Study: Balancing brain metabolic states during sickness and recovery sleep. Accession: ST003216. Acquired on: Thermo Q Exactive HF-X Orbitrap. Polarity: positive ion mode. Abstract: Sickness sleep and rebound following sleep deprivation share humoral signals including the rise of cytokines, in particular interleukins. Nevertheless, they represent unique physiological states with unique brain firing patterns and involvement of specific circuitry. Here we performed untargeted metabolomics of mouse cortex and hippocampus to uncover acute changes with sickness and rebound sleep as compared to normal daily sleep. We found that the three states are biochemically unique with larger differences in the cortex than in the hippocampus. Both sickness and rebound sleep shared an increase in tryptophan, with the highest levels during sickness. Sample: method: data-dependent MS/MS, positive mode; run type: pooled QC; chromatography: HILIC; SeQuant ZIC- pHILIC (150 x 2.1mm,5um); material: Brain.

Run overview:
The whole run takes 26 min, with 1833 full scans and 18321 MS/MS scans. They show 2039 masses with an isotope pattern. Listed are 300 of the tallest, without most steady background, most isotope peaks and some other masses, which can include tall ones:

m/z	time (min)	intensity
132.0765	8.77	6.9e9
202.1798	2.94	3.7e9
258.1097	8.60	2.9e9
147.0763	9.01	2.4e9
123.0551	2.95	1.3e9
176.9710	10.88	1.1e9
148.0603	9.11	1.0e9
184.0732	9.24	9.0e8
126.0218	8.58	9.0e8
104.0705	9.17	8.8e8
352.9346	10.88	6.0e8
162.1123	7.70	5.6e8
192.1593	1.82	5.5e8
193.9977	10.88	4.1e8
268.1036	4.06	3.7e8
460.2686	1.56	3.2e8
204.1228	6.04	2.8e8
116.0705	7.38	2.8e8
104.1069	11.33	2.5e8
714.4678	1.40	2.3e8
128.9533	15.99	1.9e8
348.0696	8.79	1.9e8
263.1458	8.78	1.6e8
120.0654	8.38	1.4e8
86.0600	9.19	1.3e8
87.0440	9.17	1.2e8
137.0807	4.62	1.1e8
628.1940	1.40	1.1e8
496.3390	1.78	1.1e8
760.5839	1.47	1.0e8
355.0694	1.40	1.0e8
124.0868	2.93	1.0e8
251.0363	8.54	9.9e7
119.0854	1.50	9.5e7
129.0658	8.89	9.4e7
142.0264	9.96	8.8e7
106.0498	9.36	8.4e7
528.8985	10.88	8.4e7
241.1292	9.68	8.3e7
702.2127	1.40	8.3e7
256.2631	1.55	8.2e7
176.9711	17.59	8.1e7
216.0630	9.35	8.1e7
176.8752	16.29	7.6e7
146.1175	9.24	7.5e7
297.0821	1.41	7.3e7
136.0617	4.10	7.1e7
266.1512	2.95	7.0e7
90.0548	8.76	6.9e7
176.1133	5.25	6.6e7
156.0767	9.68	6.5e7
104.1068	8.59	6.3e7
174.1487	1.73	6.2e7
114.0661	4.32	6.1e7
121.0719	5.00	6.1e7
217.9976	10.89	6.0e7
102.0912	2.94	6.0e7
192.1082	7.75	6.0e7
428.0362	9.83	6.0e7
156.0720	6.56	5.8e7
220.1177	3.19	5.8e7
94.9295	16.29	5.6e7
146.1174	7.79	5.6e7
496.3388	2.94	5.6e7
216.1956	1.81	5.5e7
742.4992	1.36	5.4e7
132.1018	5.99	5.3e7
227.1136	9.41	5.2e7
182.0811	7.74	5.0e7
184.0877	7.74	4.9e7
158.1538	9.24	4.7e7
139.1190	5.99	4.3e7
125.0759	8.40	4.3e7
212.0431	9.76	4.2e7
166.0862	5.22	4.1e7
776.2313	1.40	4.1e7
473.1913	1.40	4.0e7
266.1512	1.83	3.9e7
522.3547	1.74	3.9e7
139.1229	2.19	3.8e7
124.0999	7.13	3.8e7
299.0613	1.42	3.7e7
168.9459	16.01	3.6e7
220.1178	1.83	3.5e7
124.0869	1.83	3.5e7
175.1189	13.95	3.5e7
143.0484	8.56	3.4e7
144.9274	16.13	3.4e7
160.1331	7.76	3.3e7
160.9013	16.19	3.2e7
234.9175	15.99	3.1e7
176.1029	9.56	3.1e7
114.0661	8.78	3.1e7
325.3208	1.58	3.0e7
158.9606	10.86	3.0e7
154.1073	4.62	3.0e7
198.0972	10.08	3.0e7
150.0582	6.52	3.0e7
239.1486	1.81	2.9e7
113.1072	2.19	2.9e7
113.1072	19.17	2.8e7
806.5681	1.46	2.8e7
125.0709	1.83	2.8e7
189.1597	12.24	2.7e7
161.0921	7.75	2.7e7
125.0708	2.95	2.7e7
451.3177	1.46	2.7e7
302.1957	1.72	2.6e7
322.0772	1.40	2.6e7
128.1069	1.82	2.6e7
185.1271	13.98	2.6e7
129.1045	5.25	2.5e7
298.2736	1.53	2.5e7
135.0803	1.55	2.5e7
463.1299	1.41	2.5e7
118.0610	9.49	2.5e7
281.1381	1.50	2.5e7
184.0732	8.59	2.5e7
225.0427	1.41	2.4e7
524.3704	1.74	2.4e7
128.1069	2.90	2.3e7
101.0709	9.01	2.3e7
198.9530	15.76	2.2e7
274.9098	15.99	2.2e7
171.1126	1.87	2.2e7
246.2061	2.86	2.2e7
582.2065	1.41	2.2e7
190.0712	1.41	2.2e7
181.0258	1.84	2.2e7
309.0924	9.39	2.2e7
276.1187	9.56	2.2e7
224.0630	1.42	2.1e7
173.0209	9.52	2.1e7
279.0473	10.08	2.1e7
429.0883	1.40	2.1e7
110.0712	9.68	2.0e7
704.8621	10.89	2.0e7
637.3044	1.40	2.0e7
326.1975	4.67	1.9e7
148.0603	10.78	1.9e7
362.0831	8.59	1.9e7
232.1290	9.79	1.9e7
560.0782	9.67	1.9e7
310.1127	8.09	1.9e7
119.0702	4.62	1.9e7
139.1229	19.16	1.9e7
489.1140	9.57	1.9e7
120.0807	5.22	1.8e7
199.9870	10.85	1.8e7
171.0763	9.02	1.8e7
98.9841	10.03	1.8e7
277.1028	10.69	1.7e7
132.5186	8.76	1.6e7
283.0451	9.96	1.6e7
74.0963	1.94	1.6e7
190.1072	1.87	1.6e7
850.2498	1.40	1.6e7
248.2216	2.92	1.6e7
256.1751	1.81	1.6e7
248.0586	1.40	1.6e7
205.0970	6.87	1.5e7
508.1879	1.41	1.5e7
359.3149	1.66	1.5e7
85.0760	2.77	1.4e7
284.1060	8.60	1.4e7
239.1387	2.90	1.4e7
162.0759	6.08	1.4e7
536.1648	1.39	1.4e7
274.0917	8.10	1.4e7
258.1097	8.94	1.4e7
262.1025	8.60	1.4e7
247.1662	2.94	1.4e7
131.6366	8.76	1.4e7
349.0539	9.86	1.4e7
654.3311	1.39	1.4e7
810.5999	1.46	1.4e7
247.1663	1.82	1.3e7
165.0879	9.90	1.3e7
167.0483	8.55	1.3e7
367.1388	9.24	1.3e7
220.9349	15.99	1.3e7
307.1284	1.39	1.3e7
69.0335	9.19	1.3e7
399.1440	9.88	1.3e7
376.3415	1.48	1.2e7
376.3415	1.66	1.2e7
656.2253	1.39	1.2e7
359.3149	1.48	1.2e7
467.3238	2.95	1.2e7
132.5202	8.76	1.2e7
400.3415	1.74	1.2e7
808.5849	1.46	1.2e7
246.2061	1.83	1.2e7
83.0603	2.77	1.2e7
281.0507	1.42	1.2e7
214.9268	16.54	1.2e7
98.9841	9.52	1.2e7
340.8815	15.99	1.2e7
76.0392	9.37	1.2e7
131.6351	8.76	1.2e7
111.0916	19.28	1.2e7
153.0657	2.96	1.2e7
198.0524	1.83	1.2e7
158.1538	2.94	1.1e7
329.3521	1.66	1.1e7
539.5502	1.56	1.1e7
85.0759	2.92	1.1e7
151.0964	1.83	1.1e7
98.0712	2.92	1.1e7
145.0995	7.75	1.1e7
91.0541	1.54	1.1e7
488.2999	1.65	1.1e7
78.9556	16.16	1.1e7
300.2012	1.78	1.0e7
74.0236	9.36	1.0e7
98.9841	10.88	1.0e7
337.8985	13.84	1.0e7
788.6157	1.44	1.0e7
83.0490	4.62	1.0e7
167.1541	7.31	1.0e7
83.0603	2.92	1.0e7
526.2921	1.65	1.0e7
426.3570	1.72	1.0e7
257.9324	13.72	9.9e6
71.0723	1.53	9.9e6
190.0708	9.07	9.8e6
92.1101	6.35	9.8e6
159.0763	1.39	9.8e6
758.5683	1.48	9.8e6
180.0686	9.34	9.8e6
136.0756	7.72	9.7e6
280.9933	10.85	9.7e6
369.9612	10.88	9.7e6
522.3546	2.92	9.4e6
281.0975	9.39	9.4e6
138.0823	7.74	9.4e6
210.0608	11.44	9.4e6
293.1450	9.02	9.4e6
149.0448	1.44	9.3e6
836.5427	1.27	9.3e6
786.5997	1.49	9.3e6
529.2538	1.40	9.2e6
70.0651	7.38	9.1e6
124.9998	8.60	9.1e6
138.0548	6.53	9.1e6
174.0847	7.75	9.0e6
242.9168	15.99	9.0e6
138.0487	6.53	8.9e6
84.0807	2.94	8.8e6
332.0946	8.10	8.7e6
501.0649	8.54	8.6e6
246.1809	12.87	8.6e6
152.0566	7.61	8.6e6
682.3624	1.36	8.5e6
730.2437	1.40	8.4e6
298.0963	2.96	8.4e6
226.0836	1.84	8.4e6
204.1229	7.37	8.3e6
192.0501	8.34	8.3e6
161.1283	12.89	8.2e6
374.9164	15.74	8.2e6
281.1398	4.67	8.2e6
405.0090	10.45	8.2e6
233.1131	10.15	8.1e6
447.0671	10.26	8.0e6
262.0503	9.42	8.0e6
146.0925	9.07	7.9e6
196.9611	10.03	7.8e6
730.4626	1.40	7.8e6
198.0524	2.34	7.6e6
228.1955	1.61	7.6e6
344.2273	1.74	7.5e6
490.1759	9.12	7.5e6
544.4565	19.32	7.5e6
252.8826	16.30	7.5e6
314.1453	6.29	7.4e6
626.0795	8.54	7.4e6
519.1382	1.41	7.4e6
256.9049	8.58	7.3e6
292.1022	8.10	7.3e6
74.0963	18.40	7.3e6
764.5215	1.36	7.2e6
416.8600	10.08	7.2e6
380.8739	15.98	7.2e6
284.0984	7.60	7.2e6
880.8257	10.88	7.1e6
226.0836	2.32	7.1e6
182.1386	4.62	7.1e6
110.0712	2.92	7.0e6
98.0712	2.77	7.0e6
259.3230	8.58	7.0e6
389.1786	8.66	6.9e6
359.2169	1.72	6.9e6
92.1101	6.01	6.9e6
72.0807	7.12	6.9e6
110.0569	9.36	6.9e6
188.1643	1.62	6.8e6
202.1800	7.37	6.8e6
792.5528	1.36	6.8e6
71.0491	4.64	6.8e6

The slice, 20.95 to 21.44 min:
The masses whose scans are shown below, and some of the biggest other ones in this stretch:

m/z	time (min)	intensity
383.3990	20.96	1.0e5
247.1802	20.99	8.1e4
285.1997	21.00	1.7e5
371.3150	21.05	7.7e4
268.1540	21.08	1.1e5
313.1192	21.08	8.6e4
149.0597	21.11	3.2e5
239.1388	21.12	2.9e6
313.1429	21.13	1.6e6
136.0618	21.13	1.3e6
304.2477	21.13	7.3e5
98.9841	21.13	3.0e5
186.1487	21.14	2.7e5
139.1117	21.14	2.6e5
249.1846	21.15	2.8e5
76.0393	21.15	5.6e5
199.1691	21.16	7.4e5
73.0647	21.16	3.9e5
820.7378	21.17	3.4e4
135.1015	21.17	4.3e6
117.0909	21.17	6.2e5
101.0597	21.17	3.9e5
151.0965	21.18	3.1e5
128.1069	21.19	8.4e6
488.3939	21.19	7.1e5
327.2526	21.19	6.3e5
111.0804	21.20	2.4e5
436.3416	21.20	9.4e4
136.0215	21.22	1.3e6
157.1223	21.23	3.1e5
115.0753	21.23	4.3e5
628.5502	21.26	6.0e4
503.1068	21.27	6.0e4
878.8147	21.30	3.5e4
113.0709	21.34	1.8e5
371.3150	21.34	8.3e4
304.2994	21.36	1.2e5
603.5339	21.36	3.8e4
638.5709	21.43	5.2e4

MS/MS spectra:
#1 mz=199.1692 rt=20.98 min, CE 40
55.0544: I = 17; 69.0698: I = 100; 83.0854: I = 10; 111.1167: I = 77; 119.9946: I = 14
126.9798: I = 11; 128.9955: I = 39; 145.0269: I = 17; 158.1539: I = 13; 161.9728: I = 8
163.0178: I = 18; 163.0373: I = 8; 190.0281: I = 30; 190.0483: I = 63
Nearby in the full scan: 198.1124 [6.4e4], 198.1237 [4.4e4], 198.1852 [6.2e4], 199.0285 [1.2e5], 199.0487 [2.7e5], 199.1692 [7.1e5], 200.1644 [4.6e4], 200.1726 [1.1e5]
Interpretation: Ion formula C12H23O2+; adduct and structure open.

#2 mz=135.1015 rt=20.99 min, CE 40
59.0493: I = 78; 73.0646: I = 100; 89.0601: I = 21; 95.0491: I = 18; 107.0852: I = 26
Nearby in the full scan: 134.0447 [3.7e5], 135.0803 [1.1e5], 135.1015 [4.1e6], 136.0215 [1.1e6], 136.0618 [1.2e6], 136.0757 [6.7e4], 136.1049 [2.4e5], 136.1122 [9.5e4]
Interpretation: Tentatively Diglyme, COCCOCCOC (C6H14O3, [M+H]+). Estimated probability 0.54. Likely class: Organooxygen compounds.
Possible structures for C6H14O3 [M+H]+ (probability): 0.54 Diglyme, COCCOCCOC; 0.05 1,2,6-Hexanetriol, OCCCCC(O)CO; 0.05 2-(2-Ethoxyethoxy)ethanol, CCOCCOCCO; 0.36 not listed
Annotated peaks: 59.0493 C3H7O+ (C3H8O2 lost); 73.0646 C4H9O+ (C2H6O2 lost); 89.0601 C4H9O2+ (C2H6O lost)

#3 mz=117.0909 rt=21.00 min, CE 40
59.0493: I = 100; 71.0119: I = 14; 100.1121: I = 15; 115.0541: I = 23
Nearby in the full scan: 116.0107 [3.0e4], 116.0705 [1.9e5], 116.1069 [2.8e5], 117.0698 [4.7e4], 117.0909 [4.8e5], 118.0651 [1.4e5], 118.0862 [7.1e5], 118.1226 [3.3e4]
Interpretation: Ion formula C6H13O2+; adduct and structure open. Estimated probability 1.00.
Annotated peaks: 59.0493 C3H7O+ (C3H6O lost)

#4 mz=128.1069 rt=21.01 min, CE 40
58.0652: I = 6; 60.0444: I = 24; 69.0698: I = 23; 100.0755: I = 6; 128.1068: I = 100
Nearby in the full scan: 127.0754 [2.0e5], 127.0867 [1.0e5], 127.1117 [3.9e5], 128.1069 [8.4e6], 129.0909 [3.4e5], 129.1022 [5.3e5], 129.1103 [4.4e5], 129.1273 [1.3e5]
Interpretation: Ion formula C7H14NO+; adduct and structure open. Estimated probability 1.00.
Annotated peaks: 58.0652 C3H8N+ (C4H6O lost); 60.0444 C2H6NO+ (C5H8 lost); 69.0698 C5H9+ (C2H5NO lost); 100.0755 C5H10NO+ (C2H4 lost); 128.1068 C7H14NO+ (precursor)

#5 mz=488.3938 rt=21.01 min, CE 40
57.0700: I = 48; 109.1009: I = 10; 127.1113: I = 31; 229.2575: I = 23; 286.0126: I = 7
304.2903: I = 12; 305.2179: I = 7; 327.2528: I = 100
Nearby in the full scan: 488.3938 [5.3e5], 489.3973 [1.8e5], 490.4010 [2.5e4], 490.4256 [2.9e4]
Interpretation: Best ion formula, uncertain: C27H54NO6+.
Annotated peaks: 57.0700 C4H9+; 109.1009 C8H13+; 127.1113 C8H15O+; 327.2528 C19H35O4+ (C8H19NO2 lost)

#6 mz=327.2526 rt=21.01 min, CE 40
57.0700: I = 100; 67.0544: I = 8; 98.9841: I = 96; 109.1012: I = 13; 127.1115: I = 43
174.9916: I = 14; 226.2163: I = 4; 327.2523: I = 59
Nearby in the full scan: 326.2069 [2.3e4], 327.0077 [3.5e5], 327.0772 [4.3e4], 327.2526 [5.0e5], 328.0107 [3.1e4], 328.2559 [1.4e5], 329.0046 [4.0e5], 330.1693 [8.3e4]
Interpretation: Ion formula C19H35O4+; adduct and structure open. Possibly formed in the source. Estimated probability 0.98.
Annotated peaks: 57.0700 C4H9+; 67.0544 C5H7+; 109.1012 C8H13+; 127.1115 C8H15O+; 327.2523 C19H35O4+ (precursor)

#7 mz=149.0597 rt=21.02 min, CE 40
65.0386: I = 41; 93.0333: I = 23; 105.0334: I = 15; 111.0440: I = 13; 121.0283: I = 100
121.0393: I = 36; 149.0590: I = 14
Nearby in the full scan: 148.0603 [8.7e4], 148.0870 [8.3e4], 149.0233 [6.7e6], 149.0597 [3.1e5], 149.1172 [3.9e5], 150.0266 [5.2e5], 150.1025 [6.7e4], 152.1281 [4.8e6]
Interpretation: Ion formula C9H9O2+; adduct and structure open. Estimated probability 1.00.
Possible structures for C9H10O3 [M+H-H2O]+ (probability): 0.20 Ethyl salicylate, CCOC(=O)c1ccccc1O; 0.03 2-Ethoxybenzoic acid, CCOc1ccccc1C(=O)O; 0.77 not listed
Annotated peaks: 65.0386 C5H5+ (C4H4O2 lost); 93.0333 C6H5O+ (C3H4O lost); 105.0334 C7H5O+ (C2H4O lost); 111.0440 C6H7O2+ (C3H2 lost); 121.0283 C7H5O2+ (C2H4 lost); 149.0590 C9H9O2+ (precursor)

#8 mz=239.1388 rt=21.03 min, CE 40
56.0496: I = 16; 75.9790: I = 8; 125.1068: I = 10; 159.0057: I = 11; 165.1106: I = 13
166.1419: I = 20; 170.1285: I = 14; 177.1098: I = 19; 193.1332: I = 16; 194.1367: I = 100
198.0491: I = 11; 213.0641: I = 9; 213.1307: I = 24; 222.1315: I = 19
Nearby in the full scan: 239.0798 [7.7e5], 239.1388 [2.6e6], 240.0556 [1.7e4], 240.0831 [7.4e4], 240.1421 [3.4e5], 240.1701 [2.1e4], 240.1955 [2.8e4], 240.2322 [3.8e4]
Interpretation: Best ion formula, uncertain: C12H19N2O3+. This ion alone may not settle the call. Much of the strong signal is not assigned to this ion.

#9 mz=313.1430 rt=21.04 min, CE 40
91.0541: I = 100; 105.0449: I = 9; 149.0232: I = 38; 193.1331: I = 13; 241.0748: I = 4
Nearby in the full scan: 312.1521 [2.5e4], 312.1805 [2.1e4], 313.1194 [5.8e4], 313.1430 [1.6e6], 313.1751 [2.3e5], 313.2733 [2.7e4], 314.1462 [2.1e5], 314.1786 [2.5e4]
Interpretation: Low-mass fragments fit 105.0449 C6H5N2+, 91.0541 C7H7+. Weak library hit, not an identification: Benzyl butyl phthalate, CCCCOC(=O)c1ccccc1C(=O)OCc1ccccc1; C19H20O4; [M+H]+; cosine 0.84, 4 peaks.

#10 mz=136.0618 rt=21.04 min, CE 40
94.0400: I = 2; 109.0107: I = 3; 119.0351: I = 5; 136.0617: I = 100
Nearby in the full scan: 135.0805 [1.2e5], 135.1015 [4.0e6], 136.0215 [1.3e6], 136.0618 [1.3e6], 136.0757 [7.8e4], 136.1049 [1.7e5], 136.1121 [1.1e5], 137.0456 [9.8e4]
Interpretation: Ion formula C5H6N5+; adduct and structure open. Estimated probability 1.00.
Annotated peaks: 94.0400 C4H4N3+ (CH2N2 lost); 119.0351 C5H3N4+ (NH3 lost); 136.0617 C5H6N5+ (precursor)

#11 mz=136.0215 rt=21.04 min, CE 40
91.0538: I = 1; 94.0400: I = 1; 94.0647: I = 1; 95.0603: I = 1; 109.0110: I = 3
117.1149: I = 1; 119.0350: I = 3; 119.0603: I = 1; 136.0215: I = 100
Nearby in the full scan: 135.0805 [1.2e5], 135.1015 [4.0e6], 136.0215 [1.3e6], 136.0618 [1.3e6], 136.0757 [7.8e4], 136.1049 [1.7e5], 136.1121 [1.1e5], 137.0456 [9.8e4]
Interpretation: Best ion formula, uncertain: C7H6NS+. The spectrum may be mixed.

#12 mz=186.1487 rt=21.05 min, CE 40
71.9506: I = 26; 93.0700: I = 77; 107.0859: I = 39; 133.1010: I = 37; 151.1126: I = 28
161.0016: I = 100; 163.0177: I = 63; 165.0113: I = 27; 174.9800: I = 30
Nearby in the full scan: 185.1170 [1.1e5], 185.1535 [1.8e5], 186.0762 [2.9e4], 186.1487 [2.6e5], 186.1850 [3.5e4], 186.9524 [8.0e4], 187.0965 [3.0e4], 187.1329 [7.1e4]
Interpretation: Ion formula C10H20NO2+; adduct and structure open.

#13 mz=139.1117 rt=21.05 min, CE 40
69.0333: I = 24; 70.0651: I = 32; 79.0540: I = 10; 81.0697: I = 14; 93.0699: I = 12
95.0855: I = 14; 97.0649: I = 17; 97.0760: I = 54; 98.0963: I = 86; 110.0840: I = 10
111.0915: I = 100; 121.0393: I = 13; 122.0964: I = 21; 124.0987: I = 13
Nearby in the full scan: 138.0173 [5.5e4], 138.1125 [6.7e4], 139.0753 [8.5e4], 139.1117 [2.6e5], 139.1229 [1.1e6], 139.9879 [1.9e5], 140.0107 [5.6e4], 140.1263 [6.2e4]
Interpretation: Low-mass fragments fit 111.0915 C6H11N2+, 98.0963 C6H12N+, 97.0760 C5H9N2+, 97.0649 C6H9O+, 95.0855 C7H11+, 93.0699 C7H9+, 81.0697 C6H9+, 79.0540 C6H7+, 70.0651 C4H8N+, 69.0333 C4H5O+. The spectrum may be mixed.

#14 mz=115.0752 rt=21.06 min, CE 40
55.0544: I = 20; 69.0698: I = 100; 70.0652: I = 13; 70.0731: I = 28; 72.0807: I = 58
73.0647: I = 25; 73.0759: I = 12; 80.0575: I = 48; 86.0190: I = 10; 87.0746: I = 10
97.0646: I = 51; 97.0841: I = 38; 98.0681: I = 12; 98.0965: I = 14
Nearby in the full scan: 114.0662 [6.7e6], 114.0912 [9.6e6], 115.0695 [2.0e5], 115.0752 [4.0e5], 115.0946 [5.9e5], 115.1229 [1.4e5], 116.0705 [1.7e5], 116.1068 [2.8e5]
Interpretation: Losses from the precursor: H2O to 97.0646, CH2O2 to 69.0698. Low-mass fragments fit 97.0646 C6H9O+, 73.0759 C3H9N2+, 73.0647 C4H9O+, 70.0652 C4H8N+, 69.0698 C5H9+, 55.0544 C4H7+. The spectrum may be mixed.

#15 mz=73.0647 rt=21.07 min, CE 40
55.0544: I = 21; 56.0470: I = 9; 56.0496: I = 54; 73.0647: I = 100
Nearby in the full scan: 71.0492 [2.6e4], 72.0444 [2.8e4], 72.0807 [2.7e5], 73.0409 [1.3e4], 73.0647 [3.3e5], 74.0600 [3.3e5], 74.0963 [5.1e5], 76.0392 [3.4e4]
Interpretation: C4H9O+; most likely C4H8O as [M+H]+. No structure assigned.

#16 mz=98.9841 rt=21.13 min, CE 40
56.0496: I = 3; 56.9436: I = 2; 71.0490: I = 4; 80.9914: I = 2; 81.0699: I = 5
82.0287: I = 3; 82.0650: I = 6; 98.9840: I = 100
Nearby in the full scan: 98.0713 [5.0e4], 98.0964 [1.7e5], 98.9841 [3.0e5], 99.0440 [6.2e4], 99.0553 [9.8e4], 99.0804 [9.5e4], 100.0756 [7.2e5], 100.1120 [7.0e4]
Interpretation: Best ion formula, uncertain: C2H4KO2+. Possibly formed in the source. The spectrum may be mixed.

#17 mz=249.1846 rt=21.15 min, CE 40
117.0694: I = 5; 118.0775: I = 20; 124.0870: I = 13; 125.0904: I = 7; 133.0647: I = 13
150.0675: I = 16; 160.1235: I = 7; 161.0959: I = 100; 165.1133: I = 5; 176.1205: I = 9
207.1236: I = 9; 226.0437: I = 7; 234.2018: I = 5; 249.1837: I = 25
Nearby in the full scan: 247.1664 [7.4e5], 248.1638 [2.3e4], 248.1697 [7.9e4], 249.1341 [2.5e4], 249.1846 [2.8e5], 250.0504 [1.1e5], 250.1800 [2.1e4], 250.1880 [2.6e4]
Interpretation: C16H25O2+; most likely C16H24O2 as [M+H]+. No structure assigned. Estimated probability 0.85.
Annotated peaks: 117.0694 C9H9+ (C7H16O2 lost); 118.0775 C9H10+•; 133.0647 C9H9O+ (C7H16O lost); 150.0675 C9H10O2+•; 161.0959 C11H13O+ (C5H12O lost); 249.1837 C16H25O2+ (precursor)

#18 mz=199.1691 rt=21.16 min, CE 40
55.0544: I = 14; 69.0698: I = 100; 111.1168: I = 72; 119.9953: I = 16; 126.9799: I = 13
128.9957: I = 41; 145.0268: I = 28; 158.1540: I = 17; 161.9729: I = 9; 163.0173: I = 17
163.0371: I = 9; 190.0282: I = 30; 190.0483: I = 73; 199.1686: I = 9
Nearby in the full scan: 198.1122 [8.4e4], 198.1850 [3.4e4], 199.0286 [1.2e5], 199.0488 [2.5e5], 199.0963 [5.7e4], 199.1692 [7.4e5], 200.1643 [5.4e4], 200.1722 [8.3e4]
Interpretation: Ion formula C12H23O2+; adduct and structure open. Much of the strong signal is not assigned to this ion.

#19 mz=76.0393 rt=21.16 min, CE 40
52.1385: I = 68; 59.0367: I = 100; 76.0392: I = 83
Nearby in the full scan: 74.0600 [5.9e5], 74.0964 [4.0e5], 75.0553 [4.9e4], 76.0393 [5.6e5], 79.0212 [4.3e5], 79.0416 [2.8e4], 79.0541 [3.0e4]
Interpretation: C2H6NO2+; most likely C2H5NO2 as [M+H]+. No structure assigned. A better scan would help confirm this. Estimated probability 0.78.
Possible structures for C2H5NO2 [M+H]+ (probability): 0.32 Glycine, NCC(=O)O; 0.08 Methyl carbamate, COC(N)=O; 0.07 oxazetidin-3-ol, OC1CON1; 0.05 N,N-dihydroxyethenamine, C=CN(O)O; 0.48 not listed

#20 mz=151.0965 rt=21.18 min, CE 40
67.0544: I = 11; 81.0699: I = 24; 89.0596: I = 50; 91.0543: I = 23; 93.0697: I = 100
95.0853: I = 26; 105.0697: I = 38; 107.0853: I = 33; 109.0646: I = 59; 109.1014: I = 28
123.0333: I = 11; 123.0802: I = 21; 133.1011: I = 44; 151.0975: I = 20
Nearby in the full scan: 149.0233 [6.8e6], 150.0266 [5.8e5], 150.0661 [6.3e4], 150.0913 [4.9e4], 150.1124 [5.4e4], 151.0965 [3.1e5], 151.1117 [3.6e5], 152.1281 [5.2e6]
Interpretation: C6H15O4+; most likely C6H14O4 as [M+H]+. No structure assigned. Much of the strong signal is not assigned to this ion. The spectrum may be mixed.

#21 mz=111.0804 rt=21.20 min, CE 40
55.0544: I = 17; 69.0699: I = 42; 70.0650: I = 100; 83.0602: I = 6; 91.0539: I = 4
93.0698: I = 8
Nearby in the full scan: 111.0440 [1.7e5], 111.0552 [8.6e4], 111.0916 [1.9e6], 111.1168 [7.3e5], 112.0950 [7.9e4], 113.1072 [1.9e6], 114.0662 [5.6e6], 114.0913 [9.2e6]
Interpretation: Losses from the precursor: C2H2O to 69.0699. Low-mass fragments fit 93.0698 C7H9+, 83.0602 C4H7N2+, 70.0650 C4H8N+, 69.0699 C5H9+, 55.0544 C4H7+. The spectrum may be mixed.

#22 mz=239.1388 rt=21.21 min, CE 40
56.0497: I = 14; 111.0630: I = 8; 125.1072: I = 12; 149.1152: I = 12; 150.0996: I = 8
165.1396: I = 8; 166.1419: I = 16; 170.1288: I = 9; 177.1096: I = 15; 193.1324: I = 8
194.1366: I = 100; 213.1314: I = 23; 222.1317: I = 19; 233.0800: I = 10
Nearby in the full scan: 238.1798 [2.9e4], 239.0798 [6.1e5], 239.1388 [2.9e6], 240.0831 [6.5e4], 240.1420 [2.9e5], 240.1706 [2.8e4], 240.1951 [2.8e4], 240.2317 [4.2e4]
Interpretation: Best ion formula, uncertain: C12H19N2O3+. This ion alone may not settle the call. Much of the strong signal is not assigned to this ion.

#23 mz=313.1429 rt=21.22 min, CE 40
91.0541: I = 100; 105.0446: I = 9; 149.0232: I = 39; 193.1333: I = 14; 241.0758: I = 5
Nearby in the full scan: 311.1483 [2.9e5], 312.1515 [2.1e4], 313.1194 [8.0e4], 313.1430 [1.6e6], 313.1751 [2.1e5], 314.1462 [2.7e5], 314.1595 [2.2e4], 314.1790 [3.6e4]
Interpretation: Low-mass fragments fit 105.0446 C6H5N2+, 91.0541 C7H7+.

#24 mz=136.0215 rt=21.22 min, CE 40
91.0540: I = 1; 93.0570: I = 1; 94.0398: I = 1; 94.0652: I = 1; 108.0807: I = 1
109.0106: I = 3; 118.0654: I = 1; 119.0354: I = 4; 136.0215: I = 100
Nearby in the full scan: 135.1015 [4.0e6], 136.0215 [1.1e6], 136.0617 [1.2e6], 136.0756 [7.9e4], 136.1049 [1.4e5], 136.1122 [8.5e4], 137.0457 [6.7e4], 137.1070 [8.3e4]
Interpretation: Best ion formula, uncertain: C7H6NS+. The spectrum may be mixed.

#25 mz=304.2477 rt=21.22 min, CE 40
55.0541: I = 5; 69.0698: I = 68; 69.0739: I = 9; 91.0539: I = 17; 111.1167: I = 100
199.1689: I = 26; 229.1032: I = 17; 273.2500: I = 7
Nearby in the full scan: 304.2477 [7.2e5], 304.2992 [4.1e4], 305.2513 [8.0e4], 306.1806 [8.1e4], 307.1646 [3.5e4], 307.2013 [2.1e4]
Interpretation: Likely 2,2,4-Trimethyl-1,3-pentadienol diisobutyrate, CC(C)C(=O)OCC(C)(C)C(OC(=O)C(C)C)C(C)C or a close isomer (C16H30O4, [M+NH4]+). Estimated probability 0.81.
Possible structures for C16H30O4 [M+NH4]+ (probability): 0.44 2,2,4-Trimethyl-1,3-pentadienol diisobutyrate, CC(C)C(=O)OCC(C)(C)C(OC(=O)C(C)C)C(C)C; 0.56 not listed
Annotated peaks: 55.0541 C4H7+; 69.0698 C5H9+; 91.0539 C7H7+; 111.1167 C8H15+ (C8H19NO4 lost); 199.1689 C12H23O2+ (C4H11NO2 lost)

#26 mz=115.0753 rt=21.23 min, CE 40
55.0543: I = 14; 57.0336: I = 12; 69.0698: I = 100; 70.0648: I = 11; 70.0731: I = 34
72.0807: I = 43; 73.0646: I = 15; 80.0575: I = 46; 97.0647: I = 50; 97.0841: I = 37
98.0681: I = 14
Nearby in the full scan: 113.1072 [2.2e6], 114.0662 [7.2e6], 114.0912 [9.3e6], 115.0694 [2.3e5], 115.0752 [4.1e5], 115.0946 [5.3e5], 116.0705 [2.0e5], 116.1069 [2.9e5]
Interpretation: Losses from the precursor: H2O to 97.0647, CH2O2 to 69.0698. Low-mass fragments fit 97.0647 C6H9O+, 73.0646 C4H9O+, 70.0648 C4H8N+, 69.0698 C5H9+, 57.0336 C3H5O+, 55.0543 C4H7+. The spectrum may be mixed.

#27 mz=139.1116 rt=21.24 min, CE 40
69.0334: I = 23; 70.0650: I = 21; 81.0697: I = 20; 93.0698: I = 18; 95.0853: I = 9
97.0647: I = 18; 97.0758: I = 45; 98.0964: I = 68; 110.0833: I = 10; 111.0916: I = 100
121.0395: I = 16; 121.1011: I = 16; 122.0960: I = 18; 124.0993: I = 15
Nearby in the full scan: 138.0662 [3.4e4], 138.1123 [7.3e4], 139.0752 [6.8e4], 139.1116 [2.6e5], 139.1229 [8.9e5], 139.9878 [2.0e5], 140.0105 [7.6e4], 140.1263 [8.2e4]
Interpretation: Low-mass fragments fit 121.1011 C9H13+, 111.0916 C6H11N2+, 98.0964 C6H12N+, 97.0758 C5H9N2+, 97.0647 C6H9O+, 95.0853 C7H11+, 93.0698 C7H9+, 81.0697 C6H9+, 70.0650 C4H8N+, 69.0334 C4H5O+. The spectrum may be mixed.

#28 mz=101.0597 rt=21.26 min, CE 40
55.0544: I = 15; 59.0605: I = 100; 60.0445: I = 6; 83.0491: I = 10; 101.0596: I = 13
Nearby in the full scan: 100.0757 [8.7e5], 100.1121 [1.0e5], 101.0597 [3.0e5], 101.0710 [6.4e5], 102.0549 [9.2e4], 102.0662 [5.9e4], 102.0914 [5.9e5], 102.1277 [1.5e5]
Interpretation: Ion formula C5H9O2+; adduct and structure open. A better scan would help confirm this. Much of the strong signal is not assigned to this ion. The spectrum may be mixed.

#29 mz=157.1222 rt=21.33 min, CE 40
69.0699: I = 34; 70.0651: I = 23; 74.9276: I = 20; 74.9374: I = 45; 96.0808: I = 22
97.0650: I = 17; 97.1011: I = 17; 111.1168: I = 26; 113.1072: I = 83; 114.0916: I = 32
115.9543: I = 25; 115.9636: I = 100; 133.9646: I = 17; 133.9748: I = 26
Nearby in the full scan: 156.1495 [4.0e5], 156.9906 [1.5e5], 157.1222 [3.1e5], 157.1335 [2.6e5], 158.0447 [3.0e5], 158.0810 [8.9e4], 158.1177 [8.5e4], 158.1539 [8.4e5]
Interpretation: Low-mass fragments fit 114.0916 C6H12NO+, 113.1072 C6H13N2+, 111.1168 C8H15+, 97.1011 C7H13+, 97.0650 C6H9O+, 96.0808 C6H10N+, 69.0699 C5H9+. The spectrum may be mixed.

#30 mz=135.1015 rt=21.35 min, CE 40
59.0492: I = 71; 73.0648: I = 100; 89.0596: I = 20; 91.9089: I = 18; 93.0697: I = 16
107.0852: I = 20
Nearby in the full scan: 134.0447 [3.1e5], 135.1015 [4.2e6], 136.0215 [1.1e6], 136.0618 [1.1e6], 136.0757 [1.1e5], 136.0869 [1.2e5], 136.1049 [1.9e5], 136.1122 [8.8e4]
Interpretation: [M+H]+ of C6H14O3; a weak lead is 2-(2-Ethoxyethoxy)ethanol, CCOCCOCCO or something close to it. Estimated probability 0.52.
Possible structures for C6H14O3 [M+H]+ (probability): 0.45 2-(2-Ethoxyethoxy)ethanol, CCOCCOCCO; 0.55 not listed
Annotated peaks: 59.0492 C3H7O+ (C3H8O2 lost); 73.0648 C4H9O+ (C2H6O2 lost); 89.0596 C4H9O2+ (C2H6O lost)

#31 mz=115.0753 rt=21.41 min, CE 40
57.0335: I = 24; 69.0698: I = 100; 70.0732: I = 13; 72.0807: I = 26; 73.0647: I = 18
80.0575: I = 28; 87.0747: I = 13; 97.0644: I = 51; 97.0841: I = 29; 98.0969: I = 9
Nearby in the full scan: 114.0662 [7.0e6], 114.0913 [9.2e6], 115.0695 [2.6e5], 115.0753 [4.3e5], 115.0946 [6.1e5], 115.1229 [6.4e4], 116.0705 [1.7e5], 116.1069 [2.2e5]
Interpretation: C6H11O2+; most likely C6H10O2 as [M+H]+. No structure assigned. Estimated probability 0.98.
Possible structures for C6H10O2 [M+H]+ (probability): 0.26 Caprolactone, O=C1CCCCCO1; 0.04 Hexane-2,5-dione, CC(=O)CCC(C)=O; 0.04 Gamma-Caprolactone, CCC1CCC(=O)O1; 0.04 3,4-hexanedione, CCC(=O)C(=O)CC; 0.62 not listed
Annotated peaks: 57.0335 C3H5O+ (C3H6O lost); 69.0698 C5H9+ (CH2O2 lost); 73.0647 C4H9O+ (C2H2O lost); 97.0644 C6H9O+ (H2O lost)

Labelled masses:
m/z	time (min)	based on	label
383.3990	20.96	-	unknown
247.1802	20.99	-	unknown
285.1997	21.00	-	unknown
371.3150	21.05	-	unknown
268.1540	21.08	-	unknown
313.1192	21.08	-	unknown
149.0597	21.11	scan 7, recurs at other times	C9H9O2+ (perhaps background, or a peak's tail)
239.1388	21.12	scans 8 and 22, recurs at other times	tentatively C12H19N2O3+ (the spectrum may be mixed) (perhaps background, or a peak's tail)
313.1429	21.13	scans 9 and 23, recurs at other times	unknown (perhaps background, or a peak's tail)
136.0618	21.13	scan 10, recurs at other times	C5H6N5+ (perhaps background, or a peak's tail)
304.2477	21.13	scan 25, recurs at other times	likely 2,2,4-Trimethyl-1,3-pentadienol diisobutyrate or an isomer, C16H30O4 [M+NH4]+, usually a lab contaminant (perhaps background, or a peak's tail)
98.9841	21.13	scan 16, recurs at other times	tentatively C2H4KO2+ (the spectrum may be mixed) (perhaps background, or a peak's tail)
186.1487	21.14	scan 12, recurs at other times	probably C10H20NO2+ (perhaps background, or a peak's tail)
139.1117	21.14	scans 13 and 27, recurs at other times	unknown (perhaps background, or a peak's tail)
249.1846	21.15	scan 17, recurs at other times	probably C16H24O2 [M+H]+ (perhaps background, or a peak's tail)
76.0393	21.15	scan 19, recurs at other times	probably C2H5NO2 [M+H]+ (perhaps background, or a peak's tail)
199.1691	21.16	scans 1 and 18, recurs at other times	probably C12H23O2+ (perhaps background, or a peak's tail)
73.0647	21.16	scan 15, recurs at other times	probably C4H8O [M+H]+ (perhaps background, or a peak's tail)
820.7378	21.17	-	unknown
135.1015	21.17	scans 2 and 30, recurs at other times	tentatively Diglyme, C6H14O3 [M+H]+, usually a lab contaminant (perhaps background, or a peak's tail)
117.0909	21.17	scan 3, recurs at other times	C6H13O2+ (perhaps background, or a peak's tail)
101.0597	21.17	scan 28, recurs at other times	probably C5H9O2+ (the spectrum may be mixed) (perhaps background, or a peak's tail)
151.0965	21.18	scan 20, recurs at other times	probably C6H14O4 [M+H]+ (the spectrum may be mixed) (perhaps background, or a peak's tail)
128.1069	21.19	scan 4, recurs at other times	C7H14NO+ (perhaps background, or a peak's tail)
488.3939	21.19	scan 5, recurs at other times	tentatively C27H54NO6+ (perhaps background, or a peak's tail)
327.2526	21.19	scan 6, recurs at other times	probably C19H35O4+ (perhaps background, or a peak's tail)
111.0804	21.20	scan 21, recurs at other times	unknown (perhaps background, or a peak's tail)
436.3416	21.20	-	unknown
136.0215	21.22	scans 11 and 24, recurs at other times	tentatively C7H6NS+ (the spectrum may be mixed) (perhaps background, or a peak's tail)
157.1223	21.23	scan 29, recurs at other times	unknown (perhaps background, or a peak's tail)
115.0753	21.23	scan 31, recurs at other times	probably C6H10O2 [M+H]+ (perhaps background, or a peak's tail)
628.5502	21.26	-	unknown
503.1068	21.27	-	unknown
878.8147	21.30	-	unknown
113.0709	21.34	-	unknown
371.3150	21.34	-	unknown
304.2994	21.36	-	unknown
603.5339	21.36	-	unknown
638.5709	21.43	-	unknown